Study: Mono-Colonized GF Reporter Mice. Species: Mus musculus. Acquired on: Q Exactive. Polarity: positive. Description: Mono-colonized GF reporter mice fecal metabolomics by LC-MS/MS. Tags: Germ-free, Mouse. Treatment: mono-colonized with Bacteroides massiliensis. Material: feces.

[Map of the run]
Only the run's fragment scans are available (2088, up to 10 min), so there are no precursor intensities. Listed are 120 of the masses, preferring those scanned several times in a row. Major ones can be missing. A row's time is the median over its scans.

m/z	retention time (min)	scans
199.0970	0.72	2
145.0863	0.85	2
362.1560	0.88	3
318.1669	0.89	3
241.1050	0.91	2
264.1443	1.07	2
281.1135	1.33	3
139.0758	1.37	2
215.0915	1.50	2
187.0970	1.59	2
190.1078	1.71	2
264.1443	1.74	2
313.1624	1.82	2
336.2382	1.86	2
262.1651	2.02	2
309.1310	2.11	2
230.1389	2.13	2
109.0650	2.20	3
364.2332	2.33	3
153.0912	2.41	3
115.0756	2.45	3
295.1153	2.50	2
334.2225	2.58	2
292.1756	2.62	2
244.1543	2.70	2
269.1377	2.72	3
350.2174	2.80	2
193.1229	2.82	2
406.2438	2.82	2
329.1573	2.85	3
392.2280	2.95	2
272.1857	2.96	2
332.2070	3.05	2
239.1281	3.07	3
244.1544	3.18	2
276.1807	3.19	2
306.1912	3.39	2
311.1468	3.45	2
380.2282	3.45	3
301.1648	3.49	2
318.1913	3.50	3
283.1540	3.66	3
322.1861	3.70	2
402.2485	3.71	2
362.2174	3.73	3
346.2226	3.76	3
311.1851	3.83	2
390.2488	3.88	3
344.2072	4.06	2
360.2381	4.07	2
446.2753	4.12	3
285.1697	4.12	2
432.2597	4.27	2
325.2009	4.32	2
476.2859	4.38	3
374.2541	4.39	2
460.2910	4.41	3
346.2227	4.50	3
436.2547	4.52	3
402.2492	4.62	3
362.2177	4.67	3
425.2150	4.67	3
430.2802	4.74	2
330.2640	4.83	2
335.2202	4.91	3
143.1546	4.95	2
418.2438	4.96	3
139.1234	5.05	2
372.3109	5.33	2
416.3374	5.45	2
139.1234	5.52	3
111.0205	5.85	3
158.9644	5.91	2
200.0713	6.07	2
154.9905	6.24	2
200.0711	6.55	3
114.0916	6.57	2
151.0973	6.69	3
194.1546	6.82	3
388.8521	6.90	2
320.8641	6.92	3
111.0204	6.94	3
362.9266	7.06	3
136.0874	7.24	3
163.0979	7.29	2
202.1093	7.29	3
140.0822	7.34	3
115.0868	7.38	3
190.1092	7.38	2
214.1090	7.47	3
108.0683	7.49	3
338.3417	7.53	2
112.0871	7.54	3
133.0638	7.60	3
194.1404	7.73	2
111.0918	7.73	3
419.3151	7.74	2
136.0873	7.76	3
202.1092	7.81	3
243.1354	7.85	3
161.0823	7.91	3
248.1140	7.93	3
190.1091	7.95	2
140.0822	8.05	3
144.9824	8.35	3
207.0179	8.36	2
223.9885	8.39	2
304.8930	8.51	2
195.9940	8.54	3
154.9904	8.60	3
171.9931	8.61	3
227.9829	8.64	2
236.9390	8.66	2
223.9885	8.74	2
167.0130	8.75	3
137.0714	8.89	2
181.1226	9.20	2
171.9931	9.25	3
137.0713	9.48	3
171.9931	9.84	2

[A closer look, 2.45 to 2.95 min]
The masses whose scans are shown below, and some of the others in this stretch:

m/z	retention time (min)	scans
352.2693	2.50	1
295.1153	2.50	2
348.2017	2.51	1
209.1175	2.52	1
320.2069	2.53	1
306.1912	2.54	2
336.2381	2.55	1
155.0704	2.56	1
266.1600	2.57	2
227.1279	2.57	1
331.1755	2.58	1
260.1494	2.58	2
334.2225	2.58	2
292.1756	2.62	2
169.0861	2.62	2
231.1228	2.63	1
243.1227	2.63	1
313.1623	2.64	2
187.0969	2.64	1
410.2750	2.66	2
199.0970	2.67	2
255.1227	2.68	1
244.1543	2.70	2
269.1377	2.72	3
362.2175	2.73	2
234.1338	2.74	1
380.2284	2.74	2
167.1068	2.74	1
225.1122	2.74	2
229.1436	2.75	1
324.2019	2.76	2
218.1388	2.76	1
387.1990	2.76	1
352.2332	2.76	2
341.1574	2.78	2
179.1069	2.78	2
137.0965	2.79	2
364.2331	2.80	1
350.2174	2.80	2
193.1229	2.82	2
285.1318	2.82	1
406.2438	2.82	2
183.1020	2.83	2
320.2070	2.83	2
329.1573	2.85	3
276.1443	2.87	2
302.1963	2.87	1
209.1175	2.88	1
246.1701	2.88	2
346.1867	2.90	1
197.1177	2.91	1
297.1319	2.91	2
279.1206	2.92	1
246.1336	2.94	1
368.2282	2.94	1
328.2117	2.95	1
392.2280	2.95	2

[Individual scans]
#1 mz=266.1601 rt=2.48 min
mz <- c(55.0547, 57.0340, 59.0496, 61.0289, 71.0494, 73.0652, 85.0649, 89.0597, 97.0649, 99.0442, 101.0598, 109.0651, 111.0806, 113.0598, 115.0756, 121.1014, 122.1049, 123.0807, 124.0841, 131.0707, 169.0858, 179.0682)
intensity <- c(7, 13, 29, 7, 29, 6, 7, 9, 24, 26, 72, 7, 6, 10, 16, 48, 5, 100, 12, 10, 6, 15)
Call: Ion C11H24NO6+, likely [M+NH4]+ of C11H20O6; structure open.
Annotated peaks:
- 55.0547 C4H7+
- 57.0340 C3H5O+
- 59.0496 C3H7O+
- 61.0289 C2H5O2+
- 71.0494 C4H7O+
- 73.0652 C4H9O+
- 85.0649 C5H9O+
- 89.0597 C4H9O2+
- 97.0649 C6H9O+
- 99.0442 C5H7O2+
- 101.0598 C5H9O2+
- 109.0651 C7H9O+
- 111.0806 C7H11O+
- 113.0598 C6H9O2+
- 115.0756 C6H11O2+
- 131.0707 C6H11O3+
- 169.0858 C9H13O3+

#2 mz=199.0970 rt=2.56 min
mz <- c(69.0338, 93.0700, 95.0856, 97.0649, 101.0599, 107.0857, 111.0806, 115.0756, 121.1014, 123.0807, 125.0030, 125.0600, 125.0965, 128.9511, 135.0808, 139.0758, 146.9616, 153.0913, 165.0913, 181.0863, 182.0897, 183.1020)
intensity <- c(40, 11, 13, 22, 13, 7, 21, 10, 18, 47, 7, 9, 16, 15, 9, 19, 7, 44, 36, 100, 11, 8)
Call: Ion formula C10H15O4+; adduct and structure open.
Annotated peaks:
- 69.0338 C4H5O+
- 93.0700 C7H9+
- 95.0856 C7H11+
- 97.0649 C6H9O+
- 101.0599 C5H9O2+ (loss of C5H6O2)
- 107.0857 C8H11+ (loss of C2H4O4)
- 111.0806 C7H11O+ (loss of C3H4O3)
- 115.0756 C6H11O2+ (loss of C4H4O2)
- 125.0600 C7H9O2+ (loss of C3H6O2)
- 125.0965 C8H13O+ (loss of C2H2O3)
- 135.0808 C9H11O+ (loss of CH2O2 + H2O)
- 139.0758 C8H11O2+ (loss of C2H4O2)
- 153.0913 C9H13O2+ (loss of CH2O2)
- 181.0863 C10H13O3+ (loss of H2O)

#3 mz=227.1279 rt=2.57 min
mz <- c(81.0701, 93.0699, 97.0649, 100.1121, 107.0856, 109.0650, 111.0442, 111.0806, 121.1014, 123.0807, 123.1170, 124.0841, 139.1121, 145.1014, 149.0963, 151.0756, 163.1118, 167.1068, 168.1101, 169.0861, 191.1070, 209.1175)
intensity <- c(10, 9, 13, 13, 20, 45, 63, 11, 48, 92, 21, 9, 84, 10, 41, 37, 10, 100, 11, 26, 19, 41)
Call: Ion formula C12H19O4+; adduct and structure open.
Annotated peaks:
- 81.0701 C6H9+
- 93.0699 C7H9+
- 97.0649 C6H9O+
- 107.0856 C8H11+
- 109.0650 C7H9O+
- 111.0442 C6H7O2+
- 111.0806 C7H11O+
- 123.1170 C9H15+
- 139.1121 C9H15O+ (loss of C3H4O3)
- 145.1014 C11H13+
- 149.0963 C10H13O+ (loss of C2H6O3)
- 151.0756 C9H11O2+ (loss of C3H8O2)
- 163.1118 C11H15O+ (loss of CH2O2 + H2O)
- 167.1068 C10H15O2+ (loss of C2H4O2)
- 169.0861 C9H13O3+ (loss of C3H6O)
- 191.1070 C12H15O2+ (loss of 2 H2O)
- 209.1175 C12H17O3+ (loss of H2O)

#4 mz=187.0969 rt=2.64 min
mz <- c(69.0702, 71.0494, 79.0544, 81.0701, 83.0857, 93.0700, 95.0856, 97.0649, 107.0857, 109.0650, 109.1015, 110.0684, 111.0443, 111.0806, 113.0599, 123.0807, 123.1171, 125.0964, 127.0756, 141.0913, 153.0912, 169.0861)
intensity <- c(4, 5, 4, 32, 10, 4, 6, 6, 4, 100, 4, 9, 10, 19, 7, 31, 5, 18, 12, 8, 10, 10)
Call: Ion formula C9H15O4+; adduct and structure open.
Annotated peaks:
- 69.0702 C5H9+
- 71.0494 C4H7O+
- 79.0544 C6H7+
- 81.0701 C6H9+
- 83.0857 C6H11+
- 95.0856 C7H11+ (loss of C2H4O4)
- 97.0649 C6H9O+ (loss of C3H6O3)
- 109.0650 C7H9O+ (loss of C2H6O3)
- 109.1015 C8H13+ (loss of CH2O4)
- 111.0443 C6H7O2+ (loss of C3H8O2)
- 111.0806 C7H11O+ (loss of C2H4O3)
- 113.0599 C6H9O2+ (loss of C3H6O2)
- 125.0964 C8H13O+ (loss of CH2O3)
- 127.0756 C7H11O2+ (loss of C2H4O2)
- 141.0913 C8H13O2+ (loss of CH2O2)
- 169.0861 C9H13O3+ (loss of H2O)

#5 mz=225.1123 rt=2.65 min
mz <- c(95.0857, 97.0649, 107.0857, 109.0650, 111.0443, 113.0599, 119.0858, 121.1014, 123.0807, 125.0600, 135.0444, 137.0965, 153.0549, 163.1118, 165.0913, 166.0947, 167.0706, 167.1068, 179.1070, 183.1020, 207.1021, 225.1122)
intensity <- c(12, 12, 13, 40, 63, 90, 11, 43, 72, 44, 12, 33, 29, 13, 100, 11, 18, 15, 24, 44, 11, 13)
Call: Ion formula C12H17O4+; adduct and structure open.
Annotated peaks:
- 95.0857 C7H11+
- 97.0649 C6H9O+
- 107.0857 C8H11+
- 109.0650 C7H9O+
- 111.0443 C6H7O2+
- 113.0599 C6H9O2+
- 119.0858 C9H11+
- 125.0600 C7H9O2+
- 135.0444 C8H7O2+ (loss of C4H10O2)
- 153.0549 C8H9O3+ (loss of C4H8O)
- 163.1118 C11H15O+ (loss of CH2O3)
- 165.0913 C10H13O2+ (loss of C2H4O2)
- 167.0706 C9H11O3+ (loss of C3H6O)
- 167.1068 C10H15O2+ (loss of C2H2O2)
- 179.1070 C11H15O2+ (loss of CH2O2)
- 183.1020 C10H15O3+ (loss of C2H2O)
- 207.1021 C12H15O3+ (loss of H2O)
- 225.1122 C12H17O4+ (precursor)

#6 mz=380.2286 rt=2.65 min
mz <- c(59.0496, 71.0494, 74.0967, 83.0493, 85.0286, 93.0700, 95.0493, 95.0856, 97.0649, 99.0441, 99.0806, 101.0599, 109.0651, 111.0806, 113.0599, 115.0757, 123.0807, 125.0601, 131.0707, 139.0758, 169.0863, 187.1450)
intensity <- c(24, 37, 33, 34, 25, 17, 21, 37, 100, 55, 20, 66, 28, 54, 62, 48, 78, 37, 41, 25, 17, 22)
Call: Ion formula C17H34NO8+; adduct and structure open.
Annotated peaks:
- 59.0496 C3H7O+
- 71.0494 C4H7O+
- 83.0493 C5H7O+
- 85.0286 C4H5O2+
- 93.0700 C7H9+
- 95.0493 C6H7O+
- 95.0856 C7H11+
- 97.0649 C6H9O+
- 99.0441 C5H7O2+
- 99.0806 C6H11O+
- 101.0599 C5H9O2+
- 109.0651 C7H9O+
- 111.0806 C7H11O+
- 113.0599 C6H9O2+
- 115.0757 C6H11O2+
- 125.0601 C7H9O2+
- 131.0707 C6H11O3+
- 139.0758 C8H11O2+
- 169.0863 C9H13O3+

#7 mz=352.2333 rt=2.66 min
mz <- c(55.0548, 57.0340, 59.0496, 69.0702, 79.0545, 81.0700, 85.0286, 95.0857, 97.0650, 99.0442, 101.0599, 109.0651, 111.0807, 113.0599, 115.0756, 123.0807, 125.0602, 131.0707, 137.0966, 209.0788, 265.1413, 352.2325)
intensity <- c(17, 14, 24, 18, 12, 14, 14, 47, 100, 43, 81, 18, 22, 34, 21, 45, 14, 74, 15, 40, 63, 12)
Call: Ion C16H34NO7+, likely [M+NH4]+ of C16H30O7; structure open.
Annotated peaks:
- 55.0548 C4H7+
- 57.0340 C3H5O+
- 59.0496 C3H7O+
- 69.0702 C5H9+
- 79.0545 C6H7+
- 81.0700 C6H9+
- 85.0286 C4H5O2+
- 95.0857 C7H11+
- 97.0650 C6H9O+
- 99.0442 C5H7O2+
- 101.0599 C5H9O2+
- 109.0651 C7H9O+
- 111.0807 C7H11O+
- 113.0599 C6H9O2+
- 115.0756 C6H11O2+
- 125.0602 C7H9O2+
- 131.0707 C6H11O3+
- 352.2325 C16H34NO7+ (precursor)

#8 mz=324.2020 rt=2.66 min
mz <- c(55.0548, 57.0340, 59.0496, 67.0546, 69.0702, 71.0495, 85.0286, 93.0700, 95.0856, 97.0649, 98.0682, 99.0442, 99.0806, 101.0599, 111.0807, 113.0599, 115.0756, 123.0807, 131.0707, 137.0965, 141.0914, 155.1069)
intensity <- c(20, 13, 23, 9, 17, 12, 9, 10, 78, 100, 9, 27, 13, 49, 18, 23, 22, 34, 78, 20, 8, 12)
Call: Ion C14H30NO7+, likely [M+NH4]+ of C14H26O7; structure open.
Annotated peaks:
- 55.0548 C4H7+
- 57.0340 C3H5O+
- 59.0496 C3H7O+
- 67.0546 C5H7+
- 69.0702 C5H9+
- 71.0495 C4H7O+
- 85.0286 C4H5O2+
- 93.0700 C7H9+
- 95.0856 C7H11+
- 97.0649 C6H9O+
- 99.0442 C5H7O2+
- 99.0806 C6H11O+
- 101.0599 C5H9O2+
- 111.0807 C7H11O+
- 113.0599 C6H9O2+
- 115.0756 C6H11O2+
- 131.0707 C6H11O3+
- 141.0914 C8H13O2+
- 155.1069 C9H15O2+

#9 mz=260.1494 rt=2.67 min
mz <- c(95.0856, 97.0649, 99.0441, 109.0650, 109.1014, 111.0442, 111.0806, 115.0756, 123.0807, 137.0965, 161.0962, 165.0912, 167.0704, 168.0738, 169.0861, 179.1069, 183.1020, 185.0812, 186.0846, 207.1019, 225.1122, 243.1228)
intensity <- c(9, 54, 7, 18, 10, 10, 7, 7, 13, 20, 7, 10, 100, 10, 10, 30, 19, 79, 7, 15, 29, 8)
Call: Ion formula C12H22NO5+; adduct and structure open.
Annotated peaks:
- 95.0856 C7H11+
- 97.0649 C6H9O+
- 99.0441 C5H7O2+
- 109.0650 C7H9O+
- 109.1014 C8H13+
- 111.0442 C6H7O2+
- 111.0806 C7H11O+
- 115.0756 C6H11O2+
- 161.0962 C11H13O+
- 165.0912 C10H13O2+
- 167.0704 C9H11O3+
- 169.0861 C9H13O3+ (loss of C3H9NO2)
- 179.1069 C11H15O2+
- 183.1020 C10H15O3+ (loss of C2H7NO2)
- 185.0812 C9H13O4+ (loss of C3H9NO)
- 207.1019 C12H15O3+ (loss of 2 H2O + NH3)
- 225.1122 C12H17O4+ (loss of H2O + NH3)
- 243.1228 C12H19O5+ (loss of NH3)

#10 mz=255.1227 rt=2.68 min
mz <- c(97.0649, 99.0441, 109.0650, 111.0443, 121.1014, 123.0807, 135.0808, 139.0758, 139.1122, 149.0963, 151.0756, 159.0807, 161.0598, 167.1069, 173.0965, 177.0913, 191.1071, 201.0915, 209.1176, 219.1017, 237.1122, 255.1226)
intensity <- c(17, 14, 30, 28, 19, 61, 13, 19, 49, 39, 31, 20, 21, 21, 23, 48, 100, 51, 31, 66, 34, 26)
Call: Ion formula C13H19O5+; adduct and structure open.
Annotated peaks:
- 97.0649 C6H9O+
- 99.0441 C5H7O2+
- 109.0650 C7H9O+
- 111.0443 C6H7O2+
- 135.0808 C9H11O+
- 139.0758 C8H11O2+
- 139.1122 C9H15O+
- 149.0963 C10H13O+
- 151.0756 C9H11O2+
- 159.0807 C11H11O+
- 161.0598 C10H9O2+
- 167.1069 C10H15O2+ (loss of C3H4O3)
- 173.0965 C12H13O+
- 177.0913 C11H13O2+ (loss of C2H6O3)
- 191.1071 C12H15O2+ (loss of CH2O2 + H2O)
- 201.0915 C13H13O2+ (loss of 3 H2O)
- 209.1176 C12H17O3+ (loss of CH2O2)
- 219.1017 C13H15O3+ (loss of 2 H2O)
- 237.1122 C13H17O4+ (loss of H2O)
- 255.1226 C13H19O5+ (precursor)

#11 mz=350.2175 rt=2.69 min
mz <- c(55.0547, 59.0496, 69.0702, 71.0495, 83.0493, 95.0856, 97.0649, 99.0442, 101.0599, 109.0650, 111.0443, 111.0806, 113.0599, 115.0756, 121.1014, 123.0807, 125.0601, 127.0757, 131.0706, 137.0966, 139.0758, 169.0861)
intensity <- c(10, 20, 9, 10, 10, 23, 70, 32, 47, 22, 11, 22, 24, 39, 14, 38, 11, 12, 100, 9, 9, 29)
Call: Ion C16H32NO7+, likely [M+NH4]+ of C16H28O7; structure open.
Annotated peaks:
- 55.0547 C4H7+
- 59.0496 C3H7O+
- 69.0702 C5H9+
- 71.0495 C4H7O+
- 83.0493 C5H7O+
- 95.0856 C7H11+
- 97.0649 C6H9O+
- 99.0442 C5H7O2+
- 101.0599 C5H9O2+
- 109.0650 C7H9O+
- 111.0443 C6H7O2+
- 111.0806 C7H11O+
- 113.0599 C6H9O2+
- 115.0756 C6H11O2+
- 125.0601 C7H9O2+
- 127.0757 C7H11O2+
- 131.0706 C6H11O3+
- 139.0758 C8H11O2+
- 169.0861 C9H13O3+

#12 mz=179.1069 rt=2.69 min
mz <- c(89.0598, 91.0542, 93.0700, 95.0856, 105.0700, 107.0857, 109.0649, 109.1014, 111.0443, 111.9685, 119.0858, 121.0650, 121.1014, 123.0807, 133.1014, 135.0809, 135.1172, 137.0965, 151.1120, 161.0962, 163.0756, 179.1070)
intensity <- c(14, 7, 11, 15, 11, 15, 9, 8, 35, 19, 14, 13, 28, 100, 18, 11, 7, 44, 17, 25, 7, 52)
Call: Ion formula C11H15O2+; adduct and structure open.
Annotated peaks:
- 91.0542 C7H7+ (loss of C4H8O2)
- 93.0700 C7H9+ (loss of C4H6O2)
- 95.0856 C7H11+ (loss of C4H4O2)
- 105.0700 C8H9+ (loss of C3H6O2)
- 107.0857 C8H11+ (loss of C3H4O2)
- 109.0649 C7H9O+ (loss of C4H6O)
- 109.1014 C8H13+ (loss of C3H2O2)
- 111.0443 C6H7O2+ (loss of C5H8)
- 119.0858 C9H11+ (loss of C2H4O2)
- 121.0650 C8H9O+ (loss of C3H6O)
- 133.1014 C10H13+ (loss of CH2O2)
- 135.0809 C9H11O+ (loss of C2H4O)
- 135.1172 C10H15+ (loss of CO2)
- 151.1120 C10H15O+ (loss of CO)
- 161.0962 C11H13O+ (loss of H2O)
- 163.0756 C10H11O2+ (loss of CH4)
- 179.1070 C11H15O2+ (precursor)

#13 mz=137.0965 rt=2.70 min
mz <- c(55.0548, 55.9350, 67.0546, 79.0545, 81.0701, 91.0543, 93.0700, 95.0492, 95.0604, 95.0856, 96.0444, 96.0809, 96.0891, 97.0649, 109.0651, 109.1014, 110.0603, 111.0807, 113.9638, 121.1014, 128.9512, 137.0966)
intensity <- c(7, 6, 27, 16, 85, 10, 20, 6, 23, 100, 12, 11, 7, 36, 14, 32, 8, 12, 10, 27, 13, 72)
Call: Ion formula C9H13O+; adduct and structure open.
Annotated peaks:
- 55.0548 C4H7+ (loss of C5H6O)
- 67.0546 C5H7+ (loss of C4H6O)
- 79.0545 C6H7+ (loss of C3H6O)
- 81.0701 C6H9+ (loss of C3H4O)
- 91.0543 C7H7+ (loss of C2H6O)
- 93.0700 C7H9+ (loss of C2H4O)
- 95.0492 C6H7O+ (loss of C3H6)
- 95.0856 C7H11+ (loss of C2H2O)
- 97.0649 C6H9O+ (loss of C3H4)
- 109.0651 C7H9O+ (loss of C2H4)
- 109.1014 C8H13+ (loss of CO)
- 111.0807 C7H11O+ (loss of C2H2)

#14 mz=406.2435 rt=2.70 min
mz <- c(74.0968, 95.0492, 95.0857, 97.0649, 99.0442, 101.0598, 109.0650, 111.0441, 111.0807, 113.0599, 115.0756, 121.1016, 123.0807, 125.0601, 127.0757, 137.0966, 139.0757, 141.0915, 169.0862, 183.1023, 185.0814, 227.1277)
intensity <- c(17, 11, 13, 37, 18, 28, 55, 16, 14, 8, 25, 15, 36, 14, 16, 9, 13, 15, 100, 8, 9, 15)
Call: Ion C19H36NO8+, likely [M+NH4]+ of C19H32O8; structure open.
Annotated peaks:
- 95.0492 C6H7O+
- 95.0857 C7H11+
- 97.0649 C6H9O+
- 99.0442 C5H7O2+
- 101.0598 C5H9O2+
- 109.0650 C7H9O+
- 111.0441 C6H7O2+
- 111.0807 C7H11O+
- 113.0599 C6H9O2+
- 115.0756 C6H11O2+
- 125.0601 C7H9O2+
- 127.0757 C7H11O2+
- 139.0757 C8H11O2+
- 141.0915 C8H13O2+
- 169.0862 C9H13O3+
- 183.1023 C10H15O3+
- 185.0814 C9H13O4+
- 227.1277 C12H19O4+

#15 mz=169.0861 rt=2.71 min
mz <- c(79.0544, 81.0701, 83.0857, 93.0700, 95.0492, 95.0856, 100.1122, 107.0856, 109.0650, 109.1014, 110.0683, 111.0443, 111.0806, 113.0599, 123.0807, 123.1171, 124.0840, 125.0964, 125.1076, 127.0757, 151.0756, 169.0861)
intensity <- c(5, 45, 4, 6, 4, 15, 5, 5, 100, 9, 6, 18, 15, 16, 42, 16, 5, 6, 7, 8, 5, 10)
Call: Ion formula C9H13O3+; adduct and structure open.
Annotated peaks:
- 79.0544 C6H7+ (loss of C3H6O3)
- 81.0701 C6H9+ (loss of C3H4O3)
- 83.0857 C6H11+ (loss of C3H2O3)
- 93.0700 C7H9+ (loss of C2H4O3)
- 95.0492 C6H7O+ (loss of C3H6O2)
- 95.0856 C7H11+ (loss of C2H2O3)
- 107.0856 C8H11+ (loss of CH2O3)
- 109.0650 C7H9O+ (loss of C2H4O2)
- 111.0443 C6H7O2+ (loss of C3H6O)
- 111.0806 C7H11O+ (loss of C2H2O2)
- 113.0599 C6H9O2+ (loss of C3H4O)
- 125.0964 C8H13O+ (loss of CO2)
- 127.0757 C7H11O2+ (loss of C2H2O)
- 151.0756 C9H11O2+ (loss of H2O)
- 169.0861 C9H13O3+ (precursor)

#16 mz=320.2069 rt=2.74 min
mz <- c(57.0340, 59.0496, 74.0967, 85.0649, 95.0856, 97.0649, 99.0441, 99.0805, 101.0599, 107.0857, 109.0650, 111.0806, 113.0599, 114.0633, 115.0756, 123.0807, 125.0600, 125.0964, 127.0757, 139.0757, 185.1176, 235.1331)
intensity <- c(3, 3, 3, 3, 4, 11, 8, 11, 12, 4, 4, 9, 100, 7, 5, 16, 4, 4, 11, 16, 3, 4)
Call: Ion C15H30NO6+, likely [M+NH4]+ of C15H26O6; structure open.
Chance of each structure for C15H26O6 [M+NH4]+:
- CC1(C)OCC(C2OC(C)(C)OC2C2COC(C)(C)O2)O1: 0.21
- something else: 0.79
Annotated peaks:
- 97.0649 C6H9O+
- 99.0441 C5H7O2+
- 99.0805 C6H11O+
- 101.0599 C5H9O2+
- 107.0857 C8H11+
- 109.0650 C7H9O+
- 111.0806 C7H11O+
- 113.0599 C6H9O2+
- 115.0756 C6H11O2+
- 125.0600 C7H9O2+
- 127.0757 C7H11O2+
- 139.0757 C8H11O2+

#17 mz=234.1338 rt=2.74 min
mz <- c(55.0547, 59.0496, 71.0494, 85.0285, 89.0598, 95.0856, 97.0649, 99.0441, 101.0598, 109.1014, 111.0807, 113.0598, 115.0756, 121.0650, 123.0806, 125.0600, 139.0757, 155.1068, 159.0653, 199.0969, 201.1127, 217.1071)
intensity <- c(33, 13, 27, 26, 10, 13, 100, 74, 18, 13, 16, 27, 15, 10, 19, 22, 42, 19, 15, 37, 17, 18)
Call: Ion formula C10H20NO5+; adduct and structure open.
Annotated peaks:
- 55.0547 C4H7+
- 59.0496 C3H7O+
- 71.0494 C4H7O+
- 85.0285 C4H5O2+
- 89.0598 C4H9O2+
- 95.0856 C7H11+
- 97.0649 C6H9O+
- 99.0441 C5H7O2+
- 101.0598 C5H9O2+
- 109.1014 C8H13+
- 111.0807 C7H11O+
- 113.0598 C6H9O2+
- 115.0756 C6H11O2+
- 121.0650 C8H9O+
- 125.0600 C7H9O2+
- 139.0757 C8H11O2+
- 155.1068 C9H15O2+ (loss of CH5NO3)
- 159.0653 C7H11O4+ (loss of C3H9NO)
- 199.0969 C10H15O4+ (loss of H2O + NH3)
- 217.1071 C10H17O5+ (loss of NH3)

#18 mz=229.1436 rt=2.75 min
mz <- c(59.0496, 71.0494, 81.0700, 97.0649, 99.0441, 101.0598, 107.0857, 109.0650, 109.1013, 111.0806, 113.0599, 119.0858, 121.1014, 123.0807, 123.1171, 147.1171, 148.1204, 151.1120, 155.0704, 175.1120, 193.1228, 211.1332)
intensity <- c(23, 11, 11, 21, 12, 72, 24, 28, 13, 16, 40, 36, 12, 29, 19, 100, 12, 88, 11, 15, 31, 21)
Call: Ion formula C12H21O4+; adduct and structure open.
Annotated peaks:
- 59.0496 C3H7O+
- 71.0494 C4H7O+
- 81.0700 C6H9+
- 97.0649 C6H9O+
- 99.0441 C5H7O2+
- 101.0598 C5H9O2+
- 107.0857 C8H11+
- 109.0650 C7H9O+
- 109.1013 C8H13+
- 111.0806 C7H11O+
- 113.0599 C6H9O2+
- 119.0858 C9H11+
- 123.1171 C9H15+
- 147.1171 C11H15+
- 151.1120 C10H15O+ (loss of C2H6O3)
- 155.0704 C8H11O3+ (loss of C4H10O)
- 175.1120 C12H15O+ (loss of 3 H2O)
- 193.1228 C12H17O2+ (loss of 2 H2O)
- 211.1332 C12H19O3+ (loss of H2O)

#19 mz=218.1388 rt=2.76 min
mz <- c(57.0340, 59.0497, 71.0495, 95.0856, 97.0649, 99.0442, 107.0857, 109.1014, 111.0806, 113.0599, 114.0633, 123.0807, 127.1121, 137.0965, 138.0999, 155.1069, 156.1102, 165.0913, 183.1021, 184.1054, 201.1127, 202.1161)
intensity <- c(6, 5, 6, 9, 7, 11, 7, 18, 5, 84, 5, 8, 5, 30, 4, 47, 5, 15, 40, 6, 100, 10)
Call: Ion formula C10H20NO4+; adduct and structure open.
Annotated peaks:
- 57.0340 C3H5O+
- 59.0497 C3H7O+
- 71.0495 C4H7O+
- 95.0856 C7H11+
- 97.0649 C6H9O+
- 99.0442 C5H7O2+
- 107.0857 C8H11+
- 109.1014 C8H13+
- 111.0806 C7H11O+
- 113.0599 C6H9O2+
- 127.1121 C8H15O+ (loss of C2H5NO3)
- 155.1069 C9H15O2+ (loss of CH5NO2)
- 165.0913 C10H13O2+ (loss of 2 H2O + NH3)
- 183.1021 C10H15O3+ (loss of H2O + NH3)
- 201.1127 C10H17O4+ (loss of NH3)

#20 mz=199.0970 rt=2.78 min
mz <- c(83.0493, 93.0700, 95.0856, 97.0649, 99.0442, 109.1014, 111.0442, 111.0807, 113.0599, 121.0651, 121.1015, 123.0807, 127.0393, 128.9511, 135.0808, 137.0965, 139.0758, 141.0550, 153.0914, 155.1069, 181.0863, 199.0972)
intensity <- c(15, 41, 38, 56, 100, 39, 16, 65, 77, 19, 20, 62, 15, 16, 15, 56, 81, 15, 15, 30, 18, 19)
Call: Ion formula C10H15O4+; adduct and structure open.
Annotated peaks:
- 83.0493 C5H7O+
- 93.0700 C7H9+
- 95.0856 C7H11+
- 97.0649 C6H9O+
- 99.0442 C5H7O2+
- 109.1014 C8H13+ (loss of C2H2O4)
- 111.0442 C6H7O2+ (loss of C4H8O2)
- 111.0807 C7H11O+ (loss of C3H4O3)
- 113.0599 C6H9O2+ (loss of C4H6O2)
- 121.0651 C8H9O+ (loss of C2H6O3)
- 127.0393 C6H7O3+ (loss of C4H8O)
- 135.0808 C9H11O+ (loss of CH2O2 + H2O)
- 139.0758 C8H11O2+ (loss of C2H4O2)
- 141.0550 C7H9O3+ (loss of C3H6O)
- 153.0914 C9H13O2+ (loss of CH2O2)
- 155.1069 C9H15O2+ (loss of CO2)
- 181.0863 C10H13O3+ (loss of H2O)
- 199.0972 C10H15O4+ (precursor)

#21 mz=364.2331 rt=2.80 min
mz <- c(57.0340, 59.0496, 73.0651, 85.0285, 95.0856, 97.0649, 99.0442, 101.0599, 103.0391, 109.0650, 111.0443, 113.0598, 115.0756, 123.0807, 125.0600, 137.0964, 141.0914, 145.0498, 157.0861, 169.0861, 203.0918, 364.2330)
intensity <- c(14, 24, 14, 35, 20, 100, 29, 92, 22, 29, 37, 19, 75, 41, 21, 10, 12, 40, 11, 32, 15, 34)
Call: Ion C17H34NO7+, likely [M+NH4]+ of C17H30O7; structure open.
Annotated peaks:
- 57.0340 C3H5O+
- 59.0496 C3H7O+
- 73.0651 C4H9O+
- 85.0285 C4H5O2+
- 95.0856 C7H11+
- 97.0649 C6H9O+
- 99.0442 C5H7O2+
- 101.0599 C5H9O2+
- 103.0391 C4H7O3+
- 109.0650 C7H9O+
- 111.0443 C6H7O2+
- 113.0598 C6H9O2+
- 115.0756 C6H11O2+
- 125.0600 C7H9O2+
- 141.0914 C8H13O2+
- 145.0498 C6H9O4+
- 157.0861 C8H13O3+
- 169.0861 C9H13O3+
- 203.0918 C9H15O5+
- 364.2330 C17H34NO7+ (precursor)

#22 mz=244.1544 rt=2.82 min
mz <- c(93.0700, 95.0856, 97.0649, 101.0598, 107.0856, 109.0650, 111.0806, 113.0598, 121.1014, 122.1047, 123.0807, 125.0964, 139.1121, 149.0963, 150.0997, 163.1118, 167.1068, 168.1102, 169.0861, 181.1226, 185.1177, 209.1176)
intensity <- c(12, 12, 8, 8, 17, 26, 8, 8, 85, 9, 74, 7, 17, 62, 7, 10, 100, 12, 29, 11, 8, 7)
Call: Ion formula C12H22NO4+; adduct and structure open.
Annotated peaks:
- 93.0700 C7H9+
- 95.0856 C7H11+
- 97.0649 C6H9O+
- 101.0598 C5H9O2+
- 107.0856 C8H11+
- 109.0650 C7H9O+
- 111.0806 C7H11O+
- 113.0598 C6H9O2+
- 125.0964 C8H13O+
- 139.1121 C9H15O+
- 149.0963 C10H13O+
- 163.1118 C11H15O+
- 167.1068 C10H15O2+ (loss of C2H7NO2)
- 169.0861 C9H13O3+ (loss of C3H9NO)
- 181.1226 C11H17O2+ (loss of CH5NO2)
- 185.1177 C10H17O3+ (loss of C2H5NO)
- 209.1176 C12H17O3+ (loss of H2O + NH3)

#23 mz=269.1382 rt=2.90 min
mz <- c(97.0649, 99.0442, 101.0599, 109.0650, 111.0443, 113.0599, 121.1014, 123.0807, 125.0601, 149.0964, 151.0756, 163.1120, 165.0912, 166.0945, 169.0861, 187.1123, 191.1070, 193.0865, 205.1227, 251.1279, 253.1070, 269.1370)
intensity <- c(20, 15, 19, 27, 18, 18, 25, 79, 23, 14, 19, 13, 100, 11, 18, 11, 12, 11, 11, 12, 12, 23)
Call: Ion formula C14H21O5+; adduct and structure open. Another ion of the same compound would help confirm this.
Annotated peaks:
- 97.0649 C6H9O+
- 99.0442 C5H7O2+
- 101.0599 C5H9O2+
- 109.0650 C7H9O+
- 111.0443 C6H7O2+
- 113.0599 C6H9O2+
- 125.0601 C7H9O2+
- 149.0964 C10H13O+
- 151.0756 C9H11O2+
- 163.1120 C11H15O+
- 165.0912 C10H13O2+
- 169.0861 C9H13O3+
- 187.1123 C13H15O+
- 191.1070 C12H15O2+ (loss of C2H6O3)
- 193.0865 C11H13O3+ (loss of C3H8O2)
- 205.1227 C13H17O2+ (loss of CH2O2 + H2O)
- 251.1279 C14H19O4+ (loss of H2O)
- 253.1070 C13H17O5+ (loss of CH4)
- 269.1370 C14H21O5+ (precursor)

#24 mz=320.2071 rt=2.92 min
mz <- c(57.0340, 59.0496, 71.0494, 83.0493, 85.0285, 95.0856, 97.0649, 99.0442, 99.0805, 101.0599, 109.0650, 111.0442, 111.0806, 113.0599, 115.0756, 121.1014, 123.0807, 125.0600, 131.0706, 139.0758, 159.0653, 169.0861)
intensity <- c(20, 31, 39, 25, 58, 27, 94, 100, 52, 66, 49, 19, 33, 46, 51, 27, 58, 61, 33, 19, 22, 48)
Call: Ion C15H30NO6+, likely [M+NH4]+ of C15H26O6; structure open.
Chance of each structure for C15H26O6 [M+NH4]+:
- CC1(C)OCC(C2OC(C)(C)OC2C2COC(C)(C)O2)O1: 0.22
- CC1(C)OCC(C2OC(C)(C)OC3COC(C)(C)OC32)O1: 0.04
- something else: 0.74
Annotated peaks:
- 57.0340 C3H5O+
- 59.0496 C3H7O+
- 71.0494 C4H7O+
- 83.0493 C5H7O+
- 85.0285 C4H5O2+
- 95.0856 C7H11+
- 97.0649 C6H9O+
- 99.0442 C5H7O2+
- 99.0805 C6H11O+
- 101.0599 C5H9O2+
- 109.0650 C7H9O+
- 111.0442 C6H7O2+
- 111.0806 C7H11O+
- 113.0599 C6H9O2+
- 115.0756 C6H11O2+
- 125.0600 C7H9O2+
- 131.0706 C6H11O3+
- 139.0758 C8H11O2+
- 159.0653 C7H11O4+
- 169.0861 C9H13O3+

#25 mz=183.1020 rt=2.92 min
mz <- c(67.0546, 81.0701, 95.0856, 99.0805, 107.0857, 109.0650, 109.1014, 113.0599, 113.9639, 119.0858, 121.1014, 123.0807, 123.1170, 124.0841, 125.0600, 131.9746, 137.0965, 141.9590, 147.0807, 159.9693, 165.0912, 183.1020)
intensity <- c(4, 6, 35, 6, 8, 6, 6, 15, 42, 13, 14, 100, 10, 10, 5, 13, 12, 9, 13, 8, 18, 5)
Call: Ion formula C10H15O3+; adduct and structure open.
Annotated peaks:
- 67.0546 C5H7+
- 81.0701 C6H9+
- 95.0856 C7H11+ (loss of C3H4O3)
- 99.0805 C6H11O+ (loss of C4H4O2)
- 107.0857 C8H11+ (loss of C2H4O3)
- 109.0650 C7H9O+ (loss of C3H6O2)
- 109.1014 C8H13+ (loss of C2H2O3)
- 113.0599 C6H9O2+ (loss of C4H6O)
- 119.0858 C9H11+ (loss of CH2O2 + H2O)
- 125.0600 C7H9O2+ (loss of C3H6O)
- 147.0807 C10H11O+ (loss of 2 H2O)
- 165.0912 C10H13O2+ (loss of H2O)
- 183.1020 C10H15O3+ (precursor)

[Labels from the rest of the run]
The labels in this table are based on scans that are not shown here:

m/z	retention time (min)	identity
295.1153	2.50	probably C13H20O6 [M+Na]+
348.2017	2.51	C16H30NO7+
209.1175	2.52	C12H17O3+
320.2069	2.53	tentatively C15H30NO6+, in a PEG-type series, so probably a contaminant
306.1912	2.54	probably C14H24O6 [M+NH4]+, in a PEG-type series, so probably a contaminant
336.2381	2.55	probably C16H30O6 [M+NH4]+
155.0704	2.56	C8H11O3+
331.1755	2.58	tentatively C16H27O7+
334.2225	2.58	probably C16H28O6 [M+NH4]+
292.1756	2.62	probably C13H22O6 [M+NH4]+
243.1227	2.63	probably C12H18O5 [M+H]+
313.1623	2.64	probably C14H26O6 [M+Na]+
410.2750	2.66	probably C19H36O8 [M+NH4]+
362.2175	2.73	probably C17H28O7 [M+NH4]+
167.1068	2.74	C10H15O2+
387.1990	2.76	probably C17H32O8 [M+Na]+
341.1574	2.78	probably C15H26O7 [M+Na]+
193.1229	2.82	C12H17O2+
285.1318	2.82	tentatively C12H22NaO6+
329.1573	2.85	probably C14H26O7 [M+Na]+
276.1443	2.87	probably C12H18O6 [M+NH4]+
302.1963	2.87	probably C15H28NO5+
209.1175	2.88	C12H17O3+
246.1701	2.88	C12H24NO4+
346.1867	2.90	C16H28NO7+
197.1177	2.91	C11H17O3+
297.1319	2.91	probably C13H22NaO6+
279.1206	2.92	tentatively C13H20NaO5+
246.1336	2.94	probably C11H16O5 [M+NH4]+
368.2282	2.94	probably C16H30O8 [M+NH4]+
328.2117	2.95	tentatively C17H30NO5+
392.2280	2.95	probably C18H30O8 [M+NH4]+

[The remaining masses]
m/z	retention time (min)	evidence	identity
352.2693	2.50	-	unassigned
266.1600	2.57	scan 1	probably C11H20O6 [M+NH4]+
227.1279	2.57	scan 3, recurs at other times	C12H19O4+ (perhaps background, or a peak's tail)
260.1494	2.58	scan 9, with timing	probably [M+NH4]+ of the molecule that gives 243.1227 (C12H18O5)
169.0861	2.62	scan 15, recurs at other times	C9H13O3+ (perhaps background, or a peak's tail)
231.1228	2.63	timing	probably [M+H-H2O]+ of the molecule that gives 266.1600 (C11H20O6)
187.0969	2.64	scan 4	C9H15O4+
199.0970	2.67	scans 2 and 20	C10H15O4+
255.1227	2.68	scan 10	C13H19O5+
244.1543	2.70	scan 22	C12H22NO4+
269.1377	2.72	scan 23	probably C14H21O5+
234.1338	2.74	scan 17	C10H20NO5+
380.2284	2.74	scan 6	C17H34NO8+
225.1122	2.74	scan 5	C12H17O4+
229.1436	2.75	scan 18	C12H21O4+
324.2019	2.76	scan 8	probably C14H26O7 [M+NH4]+
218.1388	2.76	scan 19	C10H20NO4+, in a PEG-type series, so probably a contaminant
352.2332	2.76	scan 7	probably C16H30O7 [M+NH4]+
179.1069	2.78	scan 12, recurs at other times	C11H15O2+ (perhaps background, or a peak's tail)
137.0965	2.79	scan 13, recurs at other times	C9H13O+ (perhaps background, or a peak's tail)
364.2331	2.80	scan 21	probably C17H30O7 [M+NH4]+, in a PEG-type series, so probably a contaminant
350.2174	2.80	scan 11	probably C16H28O7 [M+NH4]+, in a PEG-type series, so probably a contaminant
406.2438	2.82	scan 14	probably C19H32O8 [M+NH4]+
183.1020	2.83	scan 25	C10H15O3+
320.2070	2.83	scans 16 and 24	probably C15H26O6 [M+NH4]+, in a PEG-type series, so probably a contaminant

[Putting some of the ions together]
- At 2.57 min, 2 masses probably come from one molecule, C11H20O6: 266.1600 [M+NH4]+ and 231.1228 [M+H-H2O]+.
- At 2.63 min, 2 masses probably come from one molecule, C12H18O5: 243.1227 [M+H]+ and 260.1494 [M+NH4]+.